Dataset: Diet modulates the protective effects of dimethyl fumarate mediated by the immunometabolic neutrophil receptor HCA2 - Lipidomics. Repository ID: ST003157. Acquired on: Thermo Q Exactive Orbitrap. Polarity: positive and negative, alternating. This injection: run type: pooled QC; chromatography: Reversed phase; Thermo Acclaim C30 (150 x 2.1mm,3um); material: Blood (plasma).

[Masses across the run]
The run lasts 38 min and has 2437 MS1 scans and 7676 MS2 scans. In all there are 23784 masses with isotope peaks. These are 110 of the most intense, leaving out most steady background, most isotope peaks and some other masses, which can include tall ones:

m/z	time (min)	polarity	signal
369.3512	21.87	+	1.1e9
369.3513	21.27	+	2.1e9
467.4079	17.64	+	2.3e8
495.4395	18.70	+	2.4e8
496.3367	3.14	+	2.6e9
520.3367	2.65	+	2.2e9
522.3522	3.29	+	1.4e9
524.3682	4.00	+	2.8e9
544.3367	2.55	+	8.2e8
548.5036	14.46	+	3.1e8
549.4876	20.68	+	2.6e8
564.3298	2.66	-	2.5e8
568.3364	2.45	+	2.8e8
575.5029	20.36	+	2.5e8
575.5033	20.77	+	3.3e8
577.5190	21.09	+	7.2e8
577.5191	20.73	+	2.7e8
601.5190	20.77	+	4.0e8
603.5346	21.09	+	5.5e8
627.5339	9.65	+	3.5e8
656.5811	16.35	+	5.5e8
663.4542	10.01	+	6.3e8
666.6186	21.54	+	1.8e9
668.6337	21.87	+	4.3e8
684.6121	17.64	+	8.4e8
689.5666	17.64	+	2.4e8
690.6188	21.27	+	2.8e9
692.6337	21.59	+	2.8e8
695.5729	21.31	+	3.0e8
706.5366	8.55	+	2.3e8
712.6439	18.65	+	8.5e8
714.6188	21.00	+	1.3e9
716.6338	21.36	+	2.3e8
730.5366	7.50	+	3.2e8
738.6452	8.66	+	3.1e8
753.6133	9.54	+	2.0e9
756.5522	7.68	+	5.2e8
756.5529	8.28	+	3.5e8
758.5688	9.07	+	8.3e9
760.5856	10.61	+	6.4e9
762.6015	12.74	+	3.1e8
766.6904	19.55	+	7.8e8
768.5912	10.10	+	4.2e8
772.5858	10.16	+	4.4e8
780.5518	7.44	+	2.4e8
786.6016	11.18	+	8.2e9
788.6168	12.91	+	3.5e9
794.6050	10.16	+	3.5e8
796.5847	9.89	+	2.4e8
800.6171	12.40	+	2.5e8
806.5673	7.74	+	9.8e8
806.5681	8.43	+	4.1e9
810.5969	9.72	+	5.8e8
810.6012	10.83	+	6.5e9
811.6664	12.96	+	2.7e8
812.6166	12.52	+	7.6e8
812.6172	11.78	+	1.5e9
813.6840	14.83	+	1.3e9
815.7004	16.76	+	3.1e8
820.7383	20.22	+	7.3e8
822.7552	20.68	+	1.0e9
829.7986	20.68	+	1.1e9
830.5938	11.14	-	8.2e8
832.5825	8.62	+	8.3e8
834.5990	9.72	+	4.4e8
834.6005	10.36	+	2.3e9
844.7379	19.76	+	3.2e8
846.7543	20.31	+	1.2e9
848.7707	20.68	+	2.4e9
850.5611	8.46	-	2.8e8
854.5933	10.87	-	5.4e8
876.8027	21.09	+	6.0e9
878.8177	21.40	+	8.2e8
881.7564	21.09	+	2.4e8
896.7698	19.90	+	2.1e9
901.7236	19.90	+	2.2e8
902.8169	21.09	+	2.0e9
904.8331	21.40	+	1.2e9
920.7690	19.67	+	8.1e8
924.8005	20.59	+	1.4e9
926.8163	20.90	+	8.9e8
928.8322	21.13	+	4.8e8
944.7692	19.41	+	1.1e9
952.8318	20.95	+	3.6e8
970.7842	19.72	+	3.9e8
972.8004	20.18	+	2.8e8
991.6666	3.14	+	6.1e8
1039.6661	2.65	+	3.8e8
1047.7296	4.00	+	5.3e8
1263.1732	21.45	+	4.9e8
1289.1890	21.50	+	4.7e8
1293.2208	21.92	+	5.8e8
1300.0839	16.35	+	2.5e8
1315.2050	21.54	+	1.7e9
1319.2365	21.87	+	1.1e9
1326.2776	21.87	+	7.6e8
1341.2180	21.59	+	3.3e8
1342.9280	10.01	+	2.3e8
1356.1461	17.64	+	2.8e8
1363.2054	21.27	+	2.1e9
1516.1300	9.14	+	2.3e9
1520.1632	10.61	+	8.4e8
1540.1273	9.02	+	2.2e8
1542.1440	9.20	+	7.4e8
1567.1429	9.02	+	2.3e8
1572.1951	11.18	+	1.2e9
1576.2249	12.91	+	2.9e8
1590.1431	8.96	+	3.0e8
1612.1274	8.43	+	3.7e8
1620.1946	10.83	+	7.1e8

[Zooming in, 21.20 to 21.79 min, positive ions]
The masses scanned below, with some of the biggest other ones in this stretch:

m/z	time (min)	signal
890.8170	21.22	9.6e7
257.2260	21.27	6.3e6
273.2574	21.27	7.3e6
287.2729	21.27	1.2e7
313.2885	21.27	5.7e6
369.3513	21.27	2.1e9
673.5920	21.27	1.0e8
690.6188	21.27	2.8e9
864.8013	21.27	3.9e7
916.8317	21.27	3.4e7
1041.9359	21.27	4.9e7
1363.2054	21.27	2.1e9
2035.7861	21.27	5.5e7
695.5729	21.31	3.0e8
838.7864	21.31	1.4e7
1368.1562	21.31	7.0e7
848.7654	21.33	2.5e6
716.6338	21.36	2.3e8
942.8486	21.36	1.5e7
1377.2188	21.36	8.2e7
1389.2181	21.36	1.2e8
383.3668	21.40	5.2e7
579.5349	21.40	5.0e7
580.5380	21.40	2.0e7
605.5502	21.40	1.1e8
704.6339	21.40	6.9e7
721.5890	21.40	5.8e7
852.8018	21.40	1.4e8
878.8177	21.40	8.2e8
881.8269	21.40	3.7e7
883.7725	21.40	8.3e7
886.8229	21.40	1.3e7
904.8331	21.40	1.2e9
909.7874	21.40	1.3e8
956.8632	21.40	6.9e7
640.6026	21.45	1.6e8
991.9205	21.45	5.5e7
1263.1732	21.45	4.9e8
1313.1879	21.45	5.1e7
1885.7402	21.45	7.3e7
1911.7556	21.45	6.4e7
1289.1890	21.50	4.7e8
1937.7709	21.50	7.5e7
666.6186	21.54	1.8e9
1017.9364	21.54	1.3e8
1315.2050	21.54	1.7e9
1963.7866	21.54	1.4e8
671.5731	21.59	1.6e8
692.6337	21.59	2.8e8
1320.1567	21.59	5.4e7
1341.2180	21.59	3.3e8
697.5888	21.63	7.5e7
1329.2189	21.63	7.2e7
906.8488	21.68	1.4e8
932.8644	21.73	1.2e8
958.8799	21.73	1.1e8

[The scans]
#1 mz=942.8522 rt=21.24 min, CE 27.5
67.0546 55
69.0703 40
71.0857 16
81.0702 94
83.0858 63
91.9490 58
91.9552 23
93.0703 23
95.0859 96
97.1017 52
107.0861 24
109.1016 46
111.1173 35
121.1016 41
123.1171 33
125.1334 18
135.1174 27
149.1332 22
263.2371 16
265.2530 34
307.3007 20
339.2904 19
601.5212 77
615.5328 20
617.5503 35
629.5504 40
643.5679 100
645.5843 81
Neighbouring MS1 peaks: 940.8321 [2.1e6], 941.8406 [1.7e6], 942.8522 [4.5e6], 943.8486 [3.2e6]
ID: triacylglycerol; TG 57:4; C60H108O6; [M+NH4]+. Only the total of carbons and double bonds is known.
Annotated peaks:
- m/z 67.0546 C5H7+
- m/z 69.0703 C5H9+
- m/z 71.0857 C5H11+
- m/z 81.0702 C6H9+
- m/z 83.0858 C6H11+
- m/z 93.0703 C7H9+
- m/z 95.0859 C7H11+
- m/z 97.1017 C7H13+
- m/z 107.0861 C8H11+
- m/z 109.1016 C8H13+
- m/z 111.1173 C8H15+
- m/z 121.1016 C9H13+
- m/z 123.1171 C9H15+
- m/z 125.1334 C9H17+
- m/z 135.1174 C10H15+
- m/z 149.1332 C11H17+
- m/z 263.2371 C18H31O+
- m/z 265.2530 C18H33O+
- m/z 307.3007 C21H39O+
- m/z 339.2904 C21H39O3+
- m/z 601.5212 C39H69O4+
- m/z 615.5328 C40H71O4+
- m/z 617.5503 C40H73O4+
- m/z 629.5504 C41H73O4+
- m/z 643.5679 C42H75O4+
- m/z 645.5843 C42H77O4+

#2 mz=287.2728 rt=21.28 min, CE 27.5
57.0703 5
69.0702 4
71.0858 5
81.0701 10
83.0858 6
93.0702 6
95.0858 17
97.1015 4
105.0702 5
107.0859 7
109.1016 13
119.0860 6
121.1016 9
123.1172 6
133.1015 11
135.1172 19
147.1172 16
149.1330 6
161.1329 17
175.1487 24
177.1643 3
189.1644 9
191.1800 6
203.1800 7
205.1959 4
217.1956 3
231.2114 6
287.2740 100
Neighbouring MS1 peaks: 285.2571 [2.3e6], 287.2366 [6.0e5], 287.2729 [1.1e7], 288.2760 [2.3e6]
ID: Composition C21H35+; not identified further.
Annotated peaks:
- m/z 57.0703 C4H9+
- m/z 69.0702 C5H9+
- m/z 71.0858 C5H11+
- m/z 81.0701 C6H9+
- m/z 83.0858 C6H11+
- m/z 93.0702 C7H9+ (C14H26 lost)
- m/z 95.0858 C7H11+ (C14H24 lost)
- m/z 97.1015 C7H13+ (C14H22 lost)
- m/z 105.0702 C8H9+ (C13H26 lost)
- m/z 107.0859 C8H11+ (C13H24 lost)
- m/z 109.1016 C8H13+ (C13H22 lost)
- m/z 119.0860 C9H11+ (C12H24 lost)
- m/z 121.1016 C9H13+ (C12H22 lost)
- m/z 123.1172 C9H15+ (C12H20 lost)
- m/z 133.1015 C10H13+ (C11H22 lost)
- m/z 135.1172 C10H15+ (C11H20 lost)
- m/z 147.1172 C11H15+ (C10H20 lost)
- m/z 149.1330 C11H17+ (C10H18 lost)
- m/z 161.1329 C12H17+ (C9H18 lost)
- m/z 175.1487 C13H19+ (C8H16 lost)
- m/z 177.1643 C13H21+ (C8H14 lost)
- m/z 189.1644 C14H21+ (C7H14 lost)
- m/z 191.1800 C14H23+ (C7H12 lost)
- m/z 203.1800 C15H23+ (C6H12 lost)
- m/z 205.1959 C15H25+ (C6H10 lost)
- m/z 217.1956 C16H25+ (C5H10 lost)
- m/z 231.2114 C17H27+ (C4H8 lost)
- m/z 287.2740 C21H35+ (precursor)

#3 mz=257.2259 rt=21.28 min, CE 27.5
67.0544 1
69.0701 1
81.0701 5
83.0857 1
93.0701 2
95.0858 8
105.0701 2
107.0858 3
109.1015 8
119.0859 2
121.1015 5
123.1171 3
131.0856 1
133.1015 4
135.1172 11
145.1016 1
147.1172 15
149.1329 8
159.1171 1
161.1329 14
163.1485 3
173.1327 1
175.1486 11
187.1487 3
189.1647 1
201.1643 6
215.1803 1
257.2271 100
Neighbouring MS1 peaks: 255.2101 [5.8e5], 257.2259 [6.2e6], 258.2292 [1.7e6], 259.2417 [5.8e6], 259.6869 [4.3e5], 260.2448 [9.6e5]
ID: Composition C19H29+; not identified further. Likely class: Steroids and steroid derivatives.
Candidates, with the chance of each:
- Androstane-3,17-diol, CC12CCC3C(CCC4CC(O)CCC43C)C1CCC2O as [M+H-2H2O]+ 0.17
- CC12CCCC1C1CC=C3CC(O)CCC3(C)C1CC2 as [M+H-H2O]+ 0.09
- CC12CCCC=C1CCC1C2CCC2(C)C(O)CCC12 as [M+H-H2O]+ 0.09
- not listed 0.65
Annotated peaks:
- m/z 67.0544 C5H7+ (C14H22 lost)
- m/z 69.0701 C5H9+ (C14H20 lost)
- m/z 81.0701 C6H9+ (C13H20 lost)
- m/z 83.0857 C6H11+ (C13H18 lost)
- m/z 93.0701 C7H9+ (C12H20 lost)
- m/z 95.0858 C7H11+ (C12H18 lost)
- m/z 105.0701 C8H9+ (C11H20 lost)
- m/z 107.0858 C8H11+ (C11H18 lost)
- m/z 109.1015 C8H13+ (C11H16 lost)
- m/z 119.0859 C9H11+ (C10H18 lost)
- m/z 121.1015 C9H13+ (C10H16 lost)
- m/z 123.1171 C9H15+ (C10H14 lost)
- m/z 131.0856 C10H11+ (C9H18 lost)
- m/z 133.1015 C10H13+ (C9H16 lost)
- m/z 135.1172 C10H15+ (C9H14 lost)
- m/z 145.1016 C11H13+ (C8H16 lost)
- m/z 147.1172 C11H15+ (C8H14 lost)
- m/z 149.1329 C11H17+ (C8H12 lost)
- m/z 159.1171 C12H15+ (C7H14 lost)
- m/z 161.1329 C12H17+ (C7H12 lost)
- m/z 163.1485 C12H19+ (C7H10 lost)
- m/z 173.1327 C13H17+ (C6H12 lost)
- m/z 175.1486 C13H19+ (C6H10 lost)
- m/z 187.1487 C14H19+ (C5H10 lost)
- m/z 189.1647 C14H21+ (C5H8 lost)
- m/z 201.1643 C15H21+ (C4H8 lost)
- m/z 215.1803 C16H23+ (C3H6 lost)
- m/z 257.2271 C19H29+ (precursor)

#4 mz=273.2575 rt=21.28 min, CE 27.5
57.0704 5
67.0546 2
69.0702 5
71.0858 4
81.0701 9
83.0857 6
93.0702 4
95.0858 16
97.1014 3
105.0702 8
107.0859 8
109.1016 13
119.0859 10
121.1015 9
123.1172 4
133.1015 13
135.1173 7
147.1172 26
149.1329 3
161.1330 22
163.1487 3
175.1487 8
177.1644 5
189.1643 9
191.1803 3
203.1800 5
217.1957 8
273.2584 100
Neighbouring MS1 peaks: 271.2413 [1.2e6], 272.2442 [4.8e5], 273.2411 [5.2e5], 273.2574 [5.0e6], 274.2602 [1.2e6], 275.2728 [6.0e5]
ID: Composition C20H33+; not identified further.
Annotated peaks:
- m/z 57.0704 C4H9+
- m/z 67.0546 C5H7+
- m/z 69.0702 C5H9+
- m/z 71.0858 C5H11+
- m/z 81.0701 C6H9+ (C14H24 lost)
- m/z 83.0857 C6H11+ (C14H22 lost)
- m/z 93.0702 C7H9+ (C13H24 lost)
- m/z 95.0858 C7H11+ (C13H22 lost)
- m/z 97.1014 C7H13+ (C13H20 lost)
- m/z 105.0702 C8H9+ (C12H24 lost)
- m/z 107.0859 C8H11+ (C12H22 lost)
- m/z 109.1016 C8H13+ (C12H20 lost)
- m/z 119.0859 C9H11+ (C11H22 lost)
- m/z 121.1015 C9H13+ (C11H20 lost)
- m/z 123.1172 C9H15+ (C11H18 lost)
- m/z 133.1015 C10H13+ (C10H20 lost)
- m/z 135.1173 C10H15+ (C10H18 lost)
- m/z 147.1172 C11H15+ (C9H18 lost)
- m/z 149.1329 C11H17+ (C9H16 lost)
- m/z 161.1330 C12H17+ (C8H16 lost)
- m/z 163.1487 C12H19+ (C8H14 lost)
- m/z 175.1487 C13H19+ (C7H14 lost)
- m/z 177.1644 C13H21+ (C7H12 lost)
- m/z 189.1643 C14H21+ (C6H12 lost)
- m/z 191.1803 C14H23+ (C6H10 lost)
- m/z 203.1800 C15H23+ (C5H10 lost)
- m/z 217.1957 C16H25+ (C4H8 lost)
- m/z 273.2584 C20H33+ (precursor)

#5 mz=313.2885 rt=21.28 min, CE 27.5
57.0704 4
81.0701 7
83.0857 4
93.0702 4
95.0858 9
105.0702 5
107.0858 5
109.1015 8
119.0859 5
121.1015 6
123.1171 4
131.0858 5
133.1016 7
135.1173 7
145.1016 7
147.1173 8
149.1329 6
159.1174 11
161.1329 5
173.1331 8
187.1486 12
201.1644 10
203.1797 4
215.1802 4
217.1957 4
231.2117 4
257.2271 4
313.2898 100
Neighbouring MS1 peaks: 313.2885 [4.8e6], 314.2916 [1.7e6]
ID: Composition C23H37+; not identified further.
Annotated peaks:
- m/z 57.0704 C4H9+
- m/z 81.0701 C6H9+
- m/z 83.0857 C6H11+
- m/z 93.0702 C7H9+
- m/z 95.0858 C7H11+
- m/z 105.0702 C8H9+
- m/z 107.0858 C8H11+
- m/z 109.1015 C8H13+
- m/z 119.0859 C9H11+ (C14H26 lost)
- m/z 121.1015 C9H13+ (C14H24 lost)
- m/z 123.1171 C9H15+ (C14H22 lost)
- m/z 131.0858 C10H11+ (C13H26 lost)
- m/z 133.1016 C10H13+ (C13H24 lost)
- m/z 135.1173 C10H15+ (C13H22 lost)
- m/z 145.1016 C11H13+ (C12H24 lost)
- m/z 147.1173 C11H15+ (C12H22 lost)
- m/z 149.1329 C11H17+ (C12H20 lost)
- m/z 159.1174 C12H15+ (C11H22 lost)
- m/z 161.1329 C12H17+ (C11H20 lost)
- m/z 173.1331 C13H17+ (C10H20 lost)
- m/z 187.1486 C14H19+ (C9H18 lost)
- m/z 201.1644 C15H21+ (C8H16 lost)
- m/z 203.1797 C15H23+ (C8H14 lost)
- m/z 215.1802 C16H23+ (C7H14 lost)
- m/z 217.1957 C16H25+ (C7H12 lost)
- m/z 231.2117 C17H27+ (C6H10 lost)
- m/z 257.2271 C19H29+ (C4H8 lost)
- m/z 313.2898 C23H37+ (precursor)

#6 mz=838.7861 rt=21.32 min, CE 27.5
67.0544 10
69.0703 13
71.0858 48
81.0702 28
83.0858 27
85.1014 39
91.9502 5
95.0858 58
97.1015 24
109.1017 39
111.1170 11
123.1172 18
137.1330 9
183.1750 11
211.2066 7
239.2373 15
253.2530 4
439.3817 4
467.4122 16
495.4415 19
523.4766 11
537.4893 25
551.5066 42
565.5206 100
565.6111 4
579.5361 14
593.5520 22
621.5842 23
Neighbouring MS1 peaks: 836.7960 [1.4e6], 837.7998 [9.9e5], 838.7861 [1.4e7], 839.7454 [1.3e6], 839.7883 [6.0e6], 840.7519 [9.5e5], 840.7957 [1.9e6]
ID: Level 3: TG 49:0 | C52H100O6 | [M+NH4]+.
Annotated peaks:
- m/z 67.0544 C5H7+
- m/z 69.0703 C5H9+
- m/z 71.0858 C5H11+
- m/z 81.0702 C6H9+
- m/z 83.0858 C6H11+
- m/z 85.1014 C6H13+
- m/z 95.0858 C7H11+
- m/z 97.1015 C7H13+
- m/z 109.1017 C8H13+
- m/z 111.1170 C8H15+
- m/z 123.1172 C9H15+
- m/z 137.1330 C10H17+
- m/z 183.1750 C12H23O+
- m/z 211.2066 C14H27O+
- m/z 239.2373 C16H31O+
- m/z 253.2530 C17H33O+
- m/z 439.3817 C27H51O4+
- m/z 467.4122 C29H55O4+
- m/z 495.4415 C31H59O4+
- m/z 523.4766 C33H63O4+
- m/z 537.4893 C34H65O4+
- m/z 551.5066 C35H67O4+
- m/z 565.5206 C36H69O4+
- m/z 579.5361 C37H71O4+
- m/z 593.5520 C38H73O4+
- m/z 621.5842 C40H77O4+

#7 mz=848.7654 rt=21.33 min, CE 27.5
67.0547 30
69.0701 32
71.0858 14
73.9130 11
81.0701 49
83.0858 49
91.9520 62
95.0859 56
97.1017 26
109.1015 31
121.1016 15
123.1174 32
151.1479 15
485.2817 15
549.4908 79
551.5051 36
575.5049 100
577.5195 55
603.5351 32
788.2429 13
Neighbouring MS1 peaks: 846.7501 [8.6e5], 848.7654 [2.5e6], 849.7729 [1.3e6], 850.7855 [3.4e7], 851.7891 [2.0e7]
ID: Level 3: TG 50:2 | C53H98O6 | [M+NH4]+. Sum composition; the individual chains are not resolved.
Annotated peaks:
- m/z 67.0547 C5H7+
- m/z 69.0701 C5H9+
- m/z 71.0858 C5H11+
- m/z 81.0701 C6H9+
- m/z 83.0858 C6H11+
- m/z 95.0859 C7H11+
- m/z 97.1017 C7H13+
- m/z 109.1015 C8H13+
- m/z 121.1016 C9H13+
- m/z 123.1174 C9H15+
- m/z 151.1479 C11H19+
- m/z 549.4908 C35H65O4+
- m/z 551.5051 C35H67O4+
- m/z 575.5049 C37H67O4+
- m/z 577.5195 C37H69O4+
- m/z 603.5351 C39H71O4+

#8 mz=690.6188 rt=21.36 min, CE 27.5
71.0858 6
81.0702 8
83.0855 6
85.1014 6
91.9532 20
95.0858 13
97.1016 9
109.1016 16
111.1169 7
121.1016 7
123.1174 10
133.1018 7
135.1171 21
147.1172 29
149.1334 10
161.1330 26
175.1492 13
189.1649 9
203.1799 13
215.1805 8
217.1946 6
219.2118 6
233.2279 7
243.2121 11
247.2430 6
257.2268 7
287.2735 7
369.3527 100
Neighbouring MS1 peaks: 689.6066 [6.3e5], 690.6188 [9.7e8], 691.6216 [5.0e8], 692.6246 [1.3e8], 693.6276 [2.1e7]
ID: cholesteryl ester; CE 20:4; C47H76O2; [M+NH4]+.
Annotated peaks:
- m/z 71.0858 C5H11+
- m/z 81.0702 C6H9+
- m/z 83.0855 C6H11+
- m/z 85.1014 C6H13+
- m/z 95.0858 C7H11+
- m/z 97.1016 C7H13+
- m/z 109.1016 C8H13+
- m/z 111.1169 C8H15+
- m/z 121.1016 C9H13+
- m/z 123.1174 C9H15+
- m/z 133.1018 C10H13+
- m/z 135.1171 C10H15+
- m/z 147.1172 C11H15+
- m/z 149.1334 C11H17+
- m/z 161.1330 C12H17+
- m/z 175.1492 C13H19+
- m/z 189.1649 C14H21+
- m/z 203.1799 C15H23+
- m/z 215.1805 C16H23+
- m/z 217.1946 C16H25+
- m/z 219.2118 C16H27+
- m/z 233.2279 C17H29+
- m/z 243.2121 C18H27+
- m/z 247.2430 C18H31+
- m/z 257.2268 C19H29+
- m/z 287.2735 C21H35+
- m/z 369.3527 C27H45+

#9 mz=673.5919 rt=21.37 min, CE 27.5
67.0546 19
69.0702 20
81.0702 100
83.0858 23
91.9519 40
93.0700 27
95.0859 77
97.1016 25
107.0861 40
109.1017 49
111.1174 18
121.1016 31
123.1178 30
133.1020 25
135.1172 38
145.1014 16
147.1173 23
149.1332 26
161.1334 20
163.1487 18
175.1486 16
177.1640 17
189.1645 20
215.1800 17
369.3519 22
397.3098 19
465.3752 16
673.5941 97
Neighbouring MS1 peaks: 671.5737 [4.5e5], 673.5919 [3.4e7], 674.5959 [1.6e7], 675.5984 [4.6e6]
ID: Elutes with scan 8, and the two masses fit one molecule, C47H76O2, as [M+NH4]+ there and [M+H]+ here. Probably CE 20:4, C47H76O2, as [M+H]+.
Annotated peaks:
- m/z 67.0546 C5H7+
- m/z 69.0702 C5H9+
- m/z 81.0702 C6H9+
- m/z 83.0858 C6H11+
- m/z 93.0700 C7H9+
- m/z 95.0859 C7H11+
- m/z 97.1016 C7H13+
- m/z 107.0861 C8H11+
- m/z 109.1017 C8H13+
- m/z 111.1174 C8H15+
- m/z 121.1016 C9H13+
- m/z 123.1178 C9H15+
- m/z 133.1020 C10H13+
- m/z 135.1172 C10H15+
- m/z 145.1014 C11H13+
- m/z 147.1173 C11H15+
- m/z 149.1332 C11H17+
- m/z 161.1334 C12H17+
- m/z 163.1487 C12H19+
- m/z 175.1486 C13H19+
- m/z 177.1640 C13H21+
- m/z 189.1645 C14H21+
- m/z 215.1800 C16H23+
- m/z 369.3519 C27H45+
- m/z 397.3098 C27H41O2+
- m/z 465.3752 C32H49O2+
- m/z 673.5941 C47H77O2+ (precursor)

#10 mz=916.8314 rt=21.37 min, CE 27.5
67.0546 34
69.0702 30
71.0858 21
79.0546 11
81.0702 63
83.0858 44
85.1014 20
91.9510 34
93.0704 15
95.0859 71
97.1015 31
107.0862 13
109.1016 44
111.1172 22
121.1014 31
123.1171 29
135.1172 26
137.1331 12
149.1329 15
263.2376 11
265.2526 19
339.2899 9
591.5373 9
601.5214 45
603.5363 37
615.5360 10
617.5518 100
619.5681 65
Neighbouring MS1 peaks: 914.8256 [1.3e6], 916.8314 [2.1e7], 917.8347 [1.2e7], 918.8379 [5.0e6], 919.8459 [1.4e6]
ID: [M+NH4]+ of TG 55:3, C58H106O6 (rule-based lipid annotation). Only the total of carbons and double bonds is known.
Annotated peaks:
- m/z 67.0546 C5H7+
- m/z 69.0702 C5H9+
- m/z 71.0858 C5H11+
- m/z 79.0546 C6H7+
- m/z 81.0702 C6H9+
- m/z 83.0858 C6H11+
- m/z 85.1014 C6H13+
- m/z 93.0704 C7H9+
- m/z 95.0859 C7H11+
- m/z 97.1015 C7H13+
- m/z 107.0862 C8H11+
- m/z 109.1016 C8H13+
- m/z 111.1172 C8H15+
- m/z 121.1014 C9H13+
- m/z 123.1171 C9H15+
- m/z 135.1172 C10H15+
- m/z 137.1331 C10H17+
- m/z 149.1329 C11H17+
- m/z 263.2376 C18H31O+
- m/z 265.2526 C18H33O+
- m/z 339.2899 C21H39O3+
- m/z 591.5373 C38H71O4+
- m/z 601.5214 C39H69O4+
- m/z 603.5363 C39H71O4+
- m/z 615.5360 C40H71O4+
- m/z 617.5518 C40H73O4+
- m/z 619.5681 C40H75O4+

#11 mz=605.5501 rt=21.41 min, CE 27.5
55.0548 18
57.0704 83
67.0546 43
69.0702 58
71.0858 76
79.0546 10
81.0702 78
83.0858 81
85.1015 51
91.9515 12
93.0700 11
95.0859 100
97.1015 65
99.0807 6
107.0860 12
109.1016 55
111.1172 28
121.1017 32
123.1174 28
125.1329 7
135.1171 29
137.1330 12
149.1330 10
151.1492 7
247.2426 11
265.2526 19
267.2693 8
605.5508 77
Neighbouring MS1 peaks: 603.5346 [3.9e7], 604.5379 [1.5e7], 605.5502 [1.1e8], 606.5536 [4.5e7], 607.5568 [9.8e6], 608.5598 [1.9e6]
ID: Composition C39H73O4+; not identified further. Likely class: Glycerolipids.
Annotated peaks:
- m/z 55.0548 C4H7+
- m/z 57.0704 C4H9+
- m/z 67.0546 C5H7+
- m/z 69.0702 C5H9+
- m/z 71.0858 C5H11+
- m/z 79.0546 C6H7+
- m/z 81.0702 C6H9+
- m/z 83.0858 C6H11+
- m/z 85.1015 C6H13+
- m/z 93.0700 C7H9+
- m/z 95.0859 C7H11+
- m/z 97.1015 C7H13+
- m/z 99.0807 C6H11O+
- m/z 107.0860 C8H11+
- m/z 109.1016 C8H13+
- m/z 111.1172 C8H15+
- m/z 121.1017 C9H13+
- m/z 123.1174 C9H15+
- m/z 125.1329 C9H17+
- m/z 135.1171 C10H15+
- m/z 137.1330 C10H17+
- m/z 149.1330 C11H17+
- m/z 151.1492 C11H19+
- m/z 247.2426 C18H31+
- m/z 265.2526 C18H33O+
- m/z 267.2693 C18H35O+
- m/z 605.5508 C39H73O4+ (precursor)

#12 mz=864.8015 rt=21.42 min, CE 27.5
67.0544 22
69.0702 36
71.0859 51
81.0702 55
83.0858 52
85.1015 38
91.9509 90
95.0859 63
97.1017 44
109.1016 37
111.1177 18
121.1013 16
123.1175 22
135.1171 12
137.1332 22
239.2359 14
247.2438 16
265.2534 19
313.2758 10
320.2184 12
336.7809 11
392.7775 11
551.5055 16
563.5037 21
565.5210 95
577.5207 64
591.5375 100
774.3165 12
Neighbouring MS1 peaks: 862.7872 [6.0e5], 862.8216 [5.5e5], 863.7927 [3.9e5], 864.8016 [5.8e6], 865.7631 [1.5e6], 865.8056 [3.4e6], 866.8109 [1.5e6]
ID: [M+NH4]+ of TG 51:1, C54H102O6 (rule-based lipid annotation).
Annotated peaks:
- m/z 67.0544 C5H7+
- m/z 69.0702 C5H9+
- m/z 71.0859 C5H11+
- m/z 81.0702 C6H9+
- m/z 83.0858 C6H11+
- m/z 85.1015 C6H13+
- m/z 95.0859 C7H11+
- m/z 97.1017 C7H13+
- m/z 109.1016 C8H13+
- m/z 111.1177 C8H15+
- m/z 121.1013 C9H13+
- m/z 123.1175 C9H15+
- m/z 135.1171 C10H15+
- m/z 137.1332 C10H17+
- m/z 239.2359 C16H31O+
- m/z 247.2438 C18H31+
- m/z 265.2534 C18H33O+
- m/z 313.2758 C19H37O3+
- m/z 551.5055 C35H67O4+
- m/z 563.5037 C36H67O4+
- m/z 565.5210 C36H69O4+
- m/z 577.5207 C37H69O4+
- m/z 591.5375 C38H71O4+

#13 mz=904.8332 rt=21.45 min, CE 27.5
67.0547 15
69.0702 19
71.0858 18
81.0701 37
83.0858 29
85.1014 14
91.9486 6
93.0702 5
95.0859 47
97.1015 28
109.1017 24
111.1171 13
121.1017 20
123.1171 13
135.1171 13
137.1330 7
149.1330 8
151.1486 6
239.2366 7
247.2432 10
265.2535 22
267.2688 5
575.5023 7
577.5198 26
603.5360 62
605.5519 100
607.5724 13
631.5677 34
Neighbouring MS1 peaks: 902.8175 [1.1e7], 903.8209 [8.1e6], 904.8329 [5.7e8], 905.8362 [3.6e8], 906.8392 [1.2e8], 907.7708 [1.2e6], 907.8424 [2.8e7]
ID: Lipid: TG 54:2 (C57H106O6, [M+NH4]+). Only the total of carbons and double bonds is known.
Annotated peaks:
- m/z 67.0547 C5H7+
- m/z 69.0702 C5H9+
- m/z 71.0858 C5H11+
- m/z 81.0701 C6H9+
- m/z 83.0858 C6H11+
- m/z 85.1014 C6H13+
- m/z 93.0702 C7H9+
- m/z 95.0859 C7H11+
- m/z 97.1015 C7H13+
- m/z 109.1017 C8H13+
- m/z 111.1171 C8H15+
- m/z 121.1017 C9H13+
- m/z 123.1171 C9H15+
- m/z 135.1171 C10H15+
- m/z 137.1330 C10H17+
- m/z 149.1330 C11H17+
- m/z 151.1486 C11H19+
- m/z 239.2366 C16H31O+
- m/z 247.2432 C18H31+
- m/z 265.2535 C18H33O+
- m/z 267.2688 C18H35O+
- m/z 575.5023 C37H67O4+
- m/z 577.5198 C37H69O4+
- m/z 603.5360 C39H71O4+
- m/z 605.5519 C39H73O4+
- m/z 607.5724 C39H75O4+
- m/z 631.5677 C41H75O4+

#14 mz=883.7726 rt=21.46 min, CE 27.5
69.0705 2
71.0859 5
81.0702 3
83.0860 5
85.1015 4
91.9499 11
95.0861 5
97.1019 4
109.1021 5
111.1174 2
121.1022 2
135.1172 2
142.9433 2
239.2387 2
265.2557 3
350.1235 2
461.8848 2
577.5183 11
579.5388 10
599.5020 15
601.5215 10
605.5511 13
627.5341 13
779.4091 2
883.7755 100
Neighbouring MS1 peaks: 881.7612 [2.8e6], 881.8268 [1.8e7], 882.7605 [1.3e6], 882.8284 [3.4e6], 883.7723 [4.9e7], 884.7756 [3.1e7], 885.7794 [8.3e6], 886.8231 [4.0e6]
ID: C55H104NaO6+; most likely C55H104O6 as [M+Na]+. No structure assigned. Likely class: Glycerolipids.
Annotated peaks:
- m/z 69.0705 C5H9+
- m/z 71.0859 C5H11+
- m/z 81.0702 C6H9+
- m/z 83.0860 C6H11+
- m/z 85.1015 C6H13+
- m/z 95.0861 C7H11+
- m/z 97.1019 C7H13+
- m/z 109.1021 C8H13+
- m/z 111.1174 C8H15+
- m/z 121.1022 C9H13+
- m/z 135.1172 C10H15+
- m/z 239.2387 C16H31O+
- m/z 265.2557 C18H33O+
- m/z 599.5020 C37H68NaO4+
- m/z 627.5341 C39H72NaO4+
- m/z 883.7755 C55H104NaO6+ (precursor)

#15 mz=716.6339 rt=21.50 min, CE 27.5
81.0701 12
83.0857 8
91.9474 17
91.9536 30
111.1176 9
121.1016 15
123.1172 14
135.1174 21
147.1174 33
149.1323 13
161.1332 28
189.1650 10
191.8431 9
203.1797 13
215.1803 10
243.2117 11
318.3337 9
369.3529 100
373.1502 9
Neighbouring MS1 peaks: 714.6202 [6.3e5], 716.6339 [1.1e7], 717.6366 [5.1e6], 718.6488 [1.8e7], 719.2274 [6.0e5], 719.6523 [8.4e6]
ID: cholesteryl ester; CE 22:5; C49H78O2; [M+NH4]+.
Annotated peaks:
- m/z 81.0701 C6H9+
- m/z 83.0857 C6H11+
- m/z 111.1176 C8H15+
- m/z 121.1016 C9H13+
- m/z 123.1172 C9H15+
- m/z 135.1174 C10H15+
- m/z 147.1174 C11H15+
- m/z 149.1323 C11H17+
- m/z 161.1332 C12H17+
- m/z 189.1650 C14H21+
- m/z 203.1797 C15H23+
- m/z 215.1803 C16H23+
- m/z 243.2117 C18H27+
- m/z 369.3529 C27H45+

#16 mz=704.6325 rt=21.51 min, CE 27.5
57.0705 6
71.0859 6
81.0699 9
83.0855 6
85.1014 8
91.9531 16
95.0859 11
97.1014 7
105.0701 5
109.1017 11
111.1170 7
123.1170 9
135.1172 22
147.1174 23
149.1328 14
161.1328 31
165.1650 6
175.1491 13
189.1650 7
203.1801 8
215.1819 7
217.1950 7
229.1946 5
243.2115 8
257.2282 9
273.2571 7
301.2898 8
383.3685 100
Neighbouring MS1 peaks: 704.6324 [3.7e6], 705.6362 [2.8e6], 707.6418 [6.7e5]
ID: C48H82NO2+; most likely C48H78O2 as [M+NH4]+. No structure assigned. Likely class: Steroids and steroid derivatives.
Candidates for C48H78O2 [M+NH4]+, with the chance of each:
- CCCCCC=CCC=CCC=CCCCCCCC(=O)OC1CCC2(C)C(=CCC3C2CCC2(C)C(C(C)C=CC(C)C(C)C)CCC32)C1 0.50
- CCC=CCC=CCC=CCC=CCCCCCC(=O)OC1CCC2(C)C(=CCC3C2CCC2(C)C(C(C)CCC(CC)C(C)C)CCC32)C1 0.06
- not listed 0.44
Annotated peaks:
- m/z 57.0705 C4H9+
- m/z 71.0859 C5H11+
- m/z 81.0699 C6H9+
- m/z 83.0855 C6H11+
- m/z 85.1014 C6H13+
- m/z 95.0859 C7H11+
- m/z 97.1014 C7H13+
- m/z 105.0701 C8H9+
- m/z 109.1017 C8H13+
- m/z 111.1170 C8H15+
- m/z 123.1170 C9H15+
- m/z 135.1172 C10H15+
- m/z 147.1174 C11H15+
- m/z 149.1328 C11H17+
- m/z 161.1328 C12H17+
- m/z 165.1650 C12H21+
- m/z 175.1491 C13H19+
- m/z 189.1650 C14H21+
- m/z 203.1801 C15H23+
- m/z 215.1819 C16H23+
- m/z 217.1950 C16H25+
- m/z 229.1946 C17H25+
- m/z 243.2115 C18H27+
- m/z 257.2282 C19H29+
- m/z 273.2571 C20H33+
- m/z 301.2898 C22H37+
- m/z 383.3685 C28H47+

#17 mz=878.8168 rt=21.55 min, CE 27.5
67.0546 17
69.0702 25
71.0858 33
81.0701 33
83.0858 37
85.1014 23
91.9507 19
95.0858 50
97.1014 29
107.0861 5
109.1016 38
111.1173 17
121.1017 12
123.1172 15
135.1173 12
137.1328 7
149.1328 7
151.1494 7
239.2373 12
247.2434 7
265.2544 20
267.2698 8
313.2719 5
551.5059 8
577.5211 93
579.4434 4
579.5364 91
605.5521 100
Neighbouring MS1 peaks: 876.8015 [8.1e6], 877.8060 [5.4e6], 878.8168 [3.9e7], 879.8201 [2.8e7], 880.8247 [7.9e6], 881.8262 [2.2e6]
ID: Appears at about the same time as scan 14, and together they fit one molecule, C55H104O6, as [M+Na]+ there and [M+NH4]+ here. triacylglycerol; TG 52:1; C55H104O6; [M+NH4]+. Only the total of carbons and double bonds is known.
Annotated peaks:
- m/z 67.0546 C5H7+
- m/z 69.0702 C5H9+
- m/z 71.0858 C5H11+
- m/z 81.0701 C6H9+
- m/z 83.0858 C6H11+
- m/z 85.1014 C6H13+
- m/z 95.0858 C7H11+
- m/z 97.1014 C7H13+
- m/z 107.0861 C8H11+
- m/z 109.1016 C8H13+
- m/z 111.1173 C8H15+
- m/z 121.1017 C9H13+
- m/z 123.1172 C9H15+
- m/z 135.1173 C10H15+
- m/z 137.1328 C10H17+
- m/z 149.1328 C11H17+
- m/z 151.1494 C11H19+
- m/z 239.2373 C16H31O+
- m/z 247.2434 C18H31+
- m/z 265.2544 C18H33O+
- m/z 267.2698 C18H35O+
- m/z 551.5059 C35H67O4+
- m/z 577.5211 C37H69O4+
- m/z 579.5364 C37H71O4+
- m/z 605.5521 C39H73O4+

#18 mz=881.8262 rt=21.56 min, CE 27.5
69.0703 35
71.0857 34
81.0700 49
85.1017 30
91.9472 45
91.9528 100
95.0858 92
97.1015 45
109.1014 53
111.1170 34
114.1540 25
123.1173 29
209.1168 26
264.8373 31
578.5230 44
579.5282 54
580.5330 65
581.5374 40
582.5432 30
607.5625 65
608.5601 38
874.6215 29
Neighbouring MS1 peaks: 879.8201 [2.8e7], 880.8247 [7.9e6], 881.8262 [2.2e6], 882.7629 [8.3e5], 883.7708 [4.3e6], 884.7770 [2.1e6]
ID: Best ion formula, uncertain: C54H109N2O6+. Another ion of the same compound would help confirm this.
Annotated peaks:
- m/z 69.0703 C5H9+
- m/z 71.0857 C5H11+
- m/z 81.0700 C6H9+
- m/z 85.1017 C6H13+
- m/z 95.0858 C7H11+
- m/z 97.1015 C7H13+
- m/z 109.1014 C8H13+
- m/z 111.1170 C8H15+
- m/z 123.1173 C9H15+
- m/z 209.1168 C12H17O3+
- m/z 580.5330 C36H70NO4+
- m/z 582.5432 C36H72NO4+
- m/z 608.5601 C38H74NO4+

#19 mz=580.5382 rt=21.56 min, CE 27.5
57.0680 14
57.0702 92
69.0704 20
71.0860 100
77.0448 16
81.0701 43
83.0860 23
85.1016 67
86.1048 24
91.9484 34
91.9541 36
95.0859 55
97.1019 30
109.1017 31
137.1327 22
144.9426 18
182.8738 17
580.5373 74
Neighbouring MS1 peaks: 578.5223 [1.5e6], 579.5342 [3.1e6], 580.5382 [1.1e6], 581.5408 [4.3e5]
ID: Best ion formula, uncertain: C37H71O4+.

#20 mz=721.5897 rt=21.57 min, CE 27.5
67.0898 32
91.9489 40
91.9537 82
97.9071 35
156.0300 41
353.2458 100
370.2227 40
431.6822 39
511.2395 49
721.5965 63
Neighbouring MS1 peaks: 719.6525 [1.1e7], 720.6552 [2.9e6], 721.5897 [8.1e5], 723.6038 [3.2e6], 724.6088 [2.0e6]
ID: Appears at about the same time as scan 15, and the two masses fit one molecule, C49H78O2, as [M+NH4]+ there and [M+Na]+ here. That would make the ion C49H78NaO2+.

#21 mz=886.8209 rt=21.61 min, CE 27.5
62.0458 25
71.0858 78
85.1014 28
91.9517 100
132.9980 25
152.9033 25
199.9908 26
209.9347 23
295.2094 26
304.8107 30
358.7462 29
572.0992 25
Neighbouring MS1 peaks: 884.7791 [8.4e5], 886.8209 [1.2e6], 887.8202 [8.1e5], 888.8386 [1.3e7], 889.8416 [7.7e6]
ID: Composition C57H108NO5+; not identified further. This scan alone may not settle the call. Much of the strong signal is not assigned to this ion.

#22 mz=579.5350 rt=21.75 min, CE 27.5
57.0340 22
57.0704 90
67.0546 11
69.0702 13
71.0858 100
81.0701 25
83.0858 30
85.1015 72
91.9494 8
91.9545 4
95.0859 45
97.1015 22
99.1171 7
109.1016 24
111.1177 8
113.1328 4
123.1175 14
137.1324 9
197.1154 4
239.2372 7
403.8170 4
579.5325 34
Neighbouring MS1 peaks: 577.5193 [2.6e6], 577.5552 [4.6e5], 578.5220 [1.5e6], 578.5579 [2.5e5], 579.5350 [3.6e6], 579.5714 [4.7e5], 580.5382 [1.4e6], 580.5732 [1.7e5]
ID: This mass peaks at the same time as that of scan 17, whose fragments include this mass, so it may be a piece formed before the scan. From this scan alone: Composition C37H71O4+; not identified further. Likely class: Glycerolipids.
Annotated peaks:
- m/z 57.0340 C3H5O+
- m/z 57.0704 C4H9+
- m/z 67.0546 C5H7+
- m/z 69.0702 C5H9+
- m/z 71.0858 C5H11+
- m/z 81.0701 C6H9+
- m/z 83.0858 C6H11+
- m/z 85.1015 C6H13+
- m/z 95.0859 C7H11+
- m/z 97.1015 C7H13+
- m/z 99.1171 C7H15+
- m/z 109.1016 C8H13+
- m/z 111.1177 C8H15+
- m/z 113.1328 C8H17+
- m/z 123.1175 C9H15+
- m/z 137.1324 C10H17+
- m/z 239.2372 C16H31O+
- m/z 579.5325 C37H71O4+ (precursor)

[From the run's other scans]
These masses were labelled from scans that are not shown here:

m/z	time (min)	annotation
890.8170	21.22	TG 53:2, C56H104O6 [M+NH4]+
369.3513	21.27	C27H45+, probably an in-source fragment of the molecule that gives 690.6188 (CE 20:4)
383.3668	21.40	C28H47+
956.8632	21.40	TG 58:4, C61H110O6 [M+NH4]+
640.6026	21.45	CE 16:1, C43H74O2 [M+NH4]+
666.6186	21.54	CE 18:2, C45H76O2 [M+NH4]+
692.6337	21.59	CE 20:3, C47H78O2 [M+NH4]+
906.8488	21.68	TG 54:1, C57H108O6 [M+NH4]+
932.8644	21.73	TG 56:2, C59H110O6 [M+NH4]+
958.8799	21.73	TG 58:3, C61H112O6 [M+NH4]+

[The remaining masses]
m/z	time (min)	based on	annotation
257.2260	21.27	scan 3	C19H29+
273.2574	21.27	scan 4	C20H33+
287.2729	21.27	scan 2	C21H35+
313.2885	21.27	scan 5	C23H37+
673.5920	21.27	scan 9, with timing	probably [M+H]+ of the molecule that gives 690.6188 (CE 20:4)
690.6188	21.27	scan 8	CE 20:4, C47H76O2 [M+NH4]+
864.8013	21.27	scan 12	TG 51:1, C54H102O6 [M+NH4]+
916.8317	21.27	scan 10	TG 55:3, C58H106O6 [M+NH4]+
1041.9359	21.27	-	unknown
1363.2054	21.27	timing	probably [2M+NH4]+ of the molecule that gives 690.6188 (CE 20:4)
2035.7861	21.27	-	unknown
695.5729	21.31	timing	probably [M+Na]+ of the molecule that gives 690.6188 (CE 20:4)
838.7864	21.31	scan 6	TG 49:0, C52H100O6 [M+NH4]+
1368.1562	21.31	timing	probably [2M+Na]+ of the molecule that gives 690.6188 (CE 20:4)
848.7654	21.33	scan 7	TG 50:2, C53H98O6 [M+NH4]+
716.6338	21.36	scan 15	CE 22:5, C49H78O2 [M+NH4]+
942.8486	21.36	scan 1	TG 57:4, C60H108O6 [M+NH4]+
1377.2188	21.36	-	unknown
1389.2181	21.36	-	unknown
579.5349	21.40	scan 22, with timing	C37H71O4+, probably an in-source fragment of the molecule that gives 878.8177 (TG 52:1)
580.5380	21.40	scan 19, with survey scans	probably an isotope peak of 579.5349
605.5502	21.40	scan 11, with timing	C39H73O4+, probably an in-source fragment of the molecule that gives 904.8331 (TG 54:2)
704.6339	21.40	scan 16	probably C48H78O2 [M+NH4]+
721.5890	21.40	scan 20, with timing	probably [M+Na]+ of the molecule that gives 716.6338 (CE 22:5)
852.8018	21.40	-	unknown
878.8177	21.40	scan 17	TG 52:1, C55H104O6 [M+NH4]+
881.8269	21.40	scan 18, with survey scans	probably an isotope peak of 878.8177, and not the ion that its scan alone suggests
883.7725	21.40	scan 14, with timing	probably [M+Na]+ of the molecule that gives 878.8177 (TG 52:1)
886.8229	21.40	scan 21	probably C57H108NO5+ (the spectrum may be mixed)
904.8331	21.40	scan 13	TG 54:2, C57H106O6 [M+NH4]+
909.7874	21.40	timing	probably [M+Na]+ of the molecule that gives 904.8331 (TG 54:2)
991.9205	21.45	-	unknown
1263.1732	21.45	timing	probably [2M+NH4]+ of the molecule that gives 640.6026 (CE 16:1)
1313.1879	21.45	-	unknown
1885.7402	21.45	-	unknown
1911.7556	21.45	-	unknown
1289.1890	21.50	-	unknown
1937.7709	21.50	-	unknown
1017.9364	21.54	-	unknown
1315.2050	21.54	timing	probably [2M+NH4]+ of the molecule that gives 666.6186 (CE 18:2)
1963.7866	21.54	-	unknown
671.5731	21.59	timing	probably [M+Na]+ of the molecule that gives 666.6186 (CE 18:2)
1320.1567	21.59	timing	probably [2M+Na]+ of the molecule that gives 666.6186 (CE 18:2)
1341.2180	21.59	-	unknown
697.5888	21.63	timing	probably [M+Na]+ of the molecule that gives 692.6337 (CE 20:3)
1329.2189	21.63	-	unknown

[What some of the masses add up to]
- At 21.27 min, 6 masses probably come from one molecule, CE 20:4 (C47H76O2): 690.6188 [M+NH4]+, 673.5920 [M+H]+, 695.5729 [M+Na]+, 1368.1562 [2M+Na]+, 1363.2054 [2M+NH4]+ and 369.3513 fragment.
- At 21.36 min, 2 masses probably come from one molecule, CE 22:5 (C49H78O2): 716.6338 [M+NH4]+ and 721.5890 [M+Na]+.
- At 21.40 min, 3 masses probably come from one molecule, TG 54:2 (C57H106O6): 904.8331 [M+NH4]+, 909.7874 [M+Na]+ and 605.5502 fragment.
- At 21.40 min, 3 masses probably come from one molecule, TG 52:1 (C55H104O6): 878.8177 [M+NH4]+, 883.7725 [M+Na]+ and 579.5349 fragment.
- At 21.45 min, 2 masses probably come from one molecule, CE 16:1 (C43H74O2): 640.6026 [M+NH4]+ and 1263.1732 [2M+NH4]+.
- At 21.54 min, 4 masses probably come from one molecule, CE 18:2 (C45H76O2): 666.6186 [M+NH4]+, 671.5731 [M+Na]+, 1320.1567 [2M+Na]+ and 1315.2050 [2M+NH4]+.
- At 21.59 min, 2 masses probably come from one molecule, CE 20:3 (C47H78O2): 692.6337 [M+NH4]+ and 697.5888 [M+Na]+.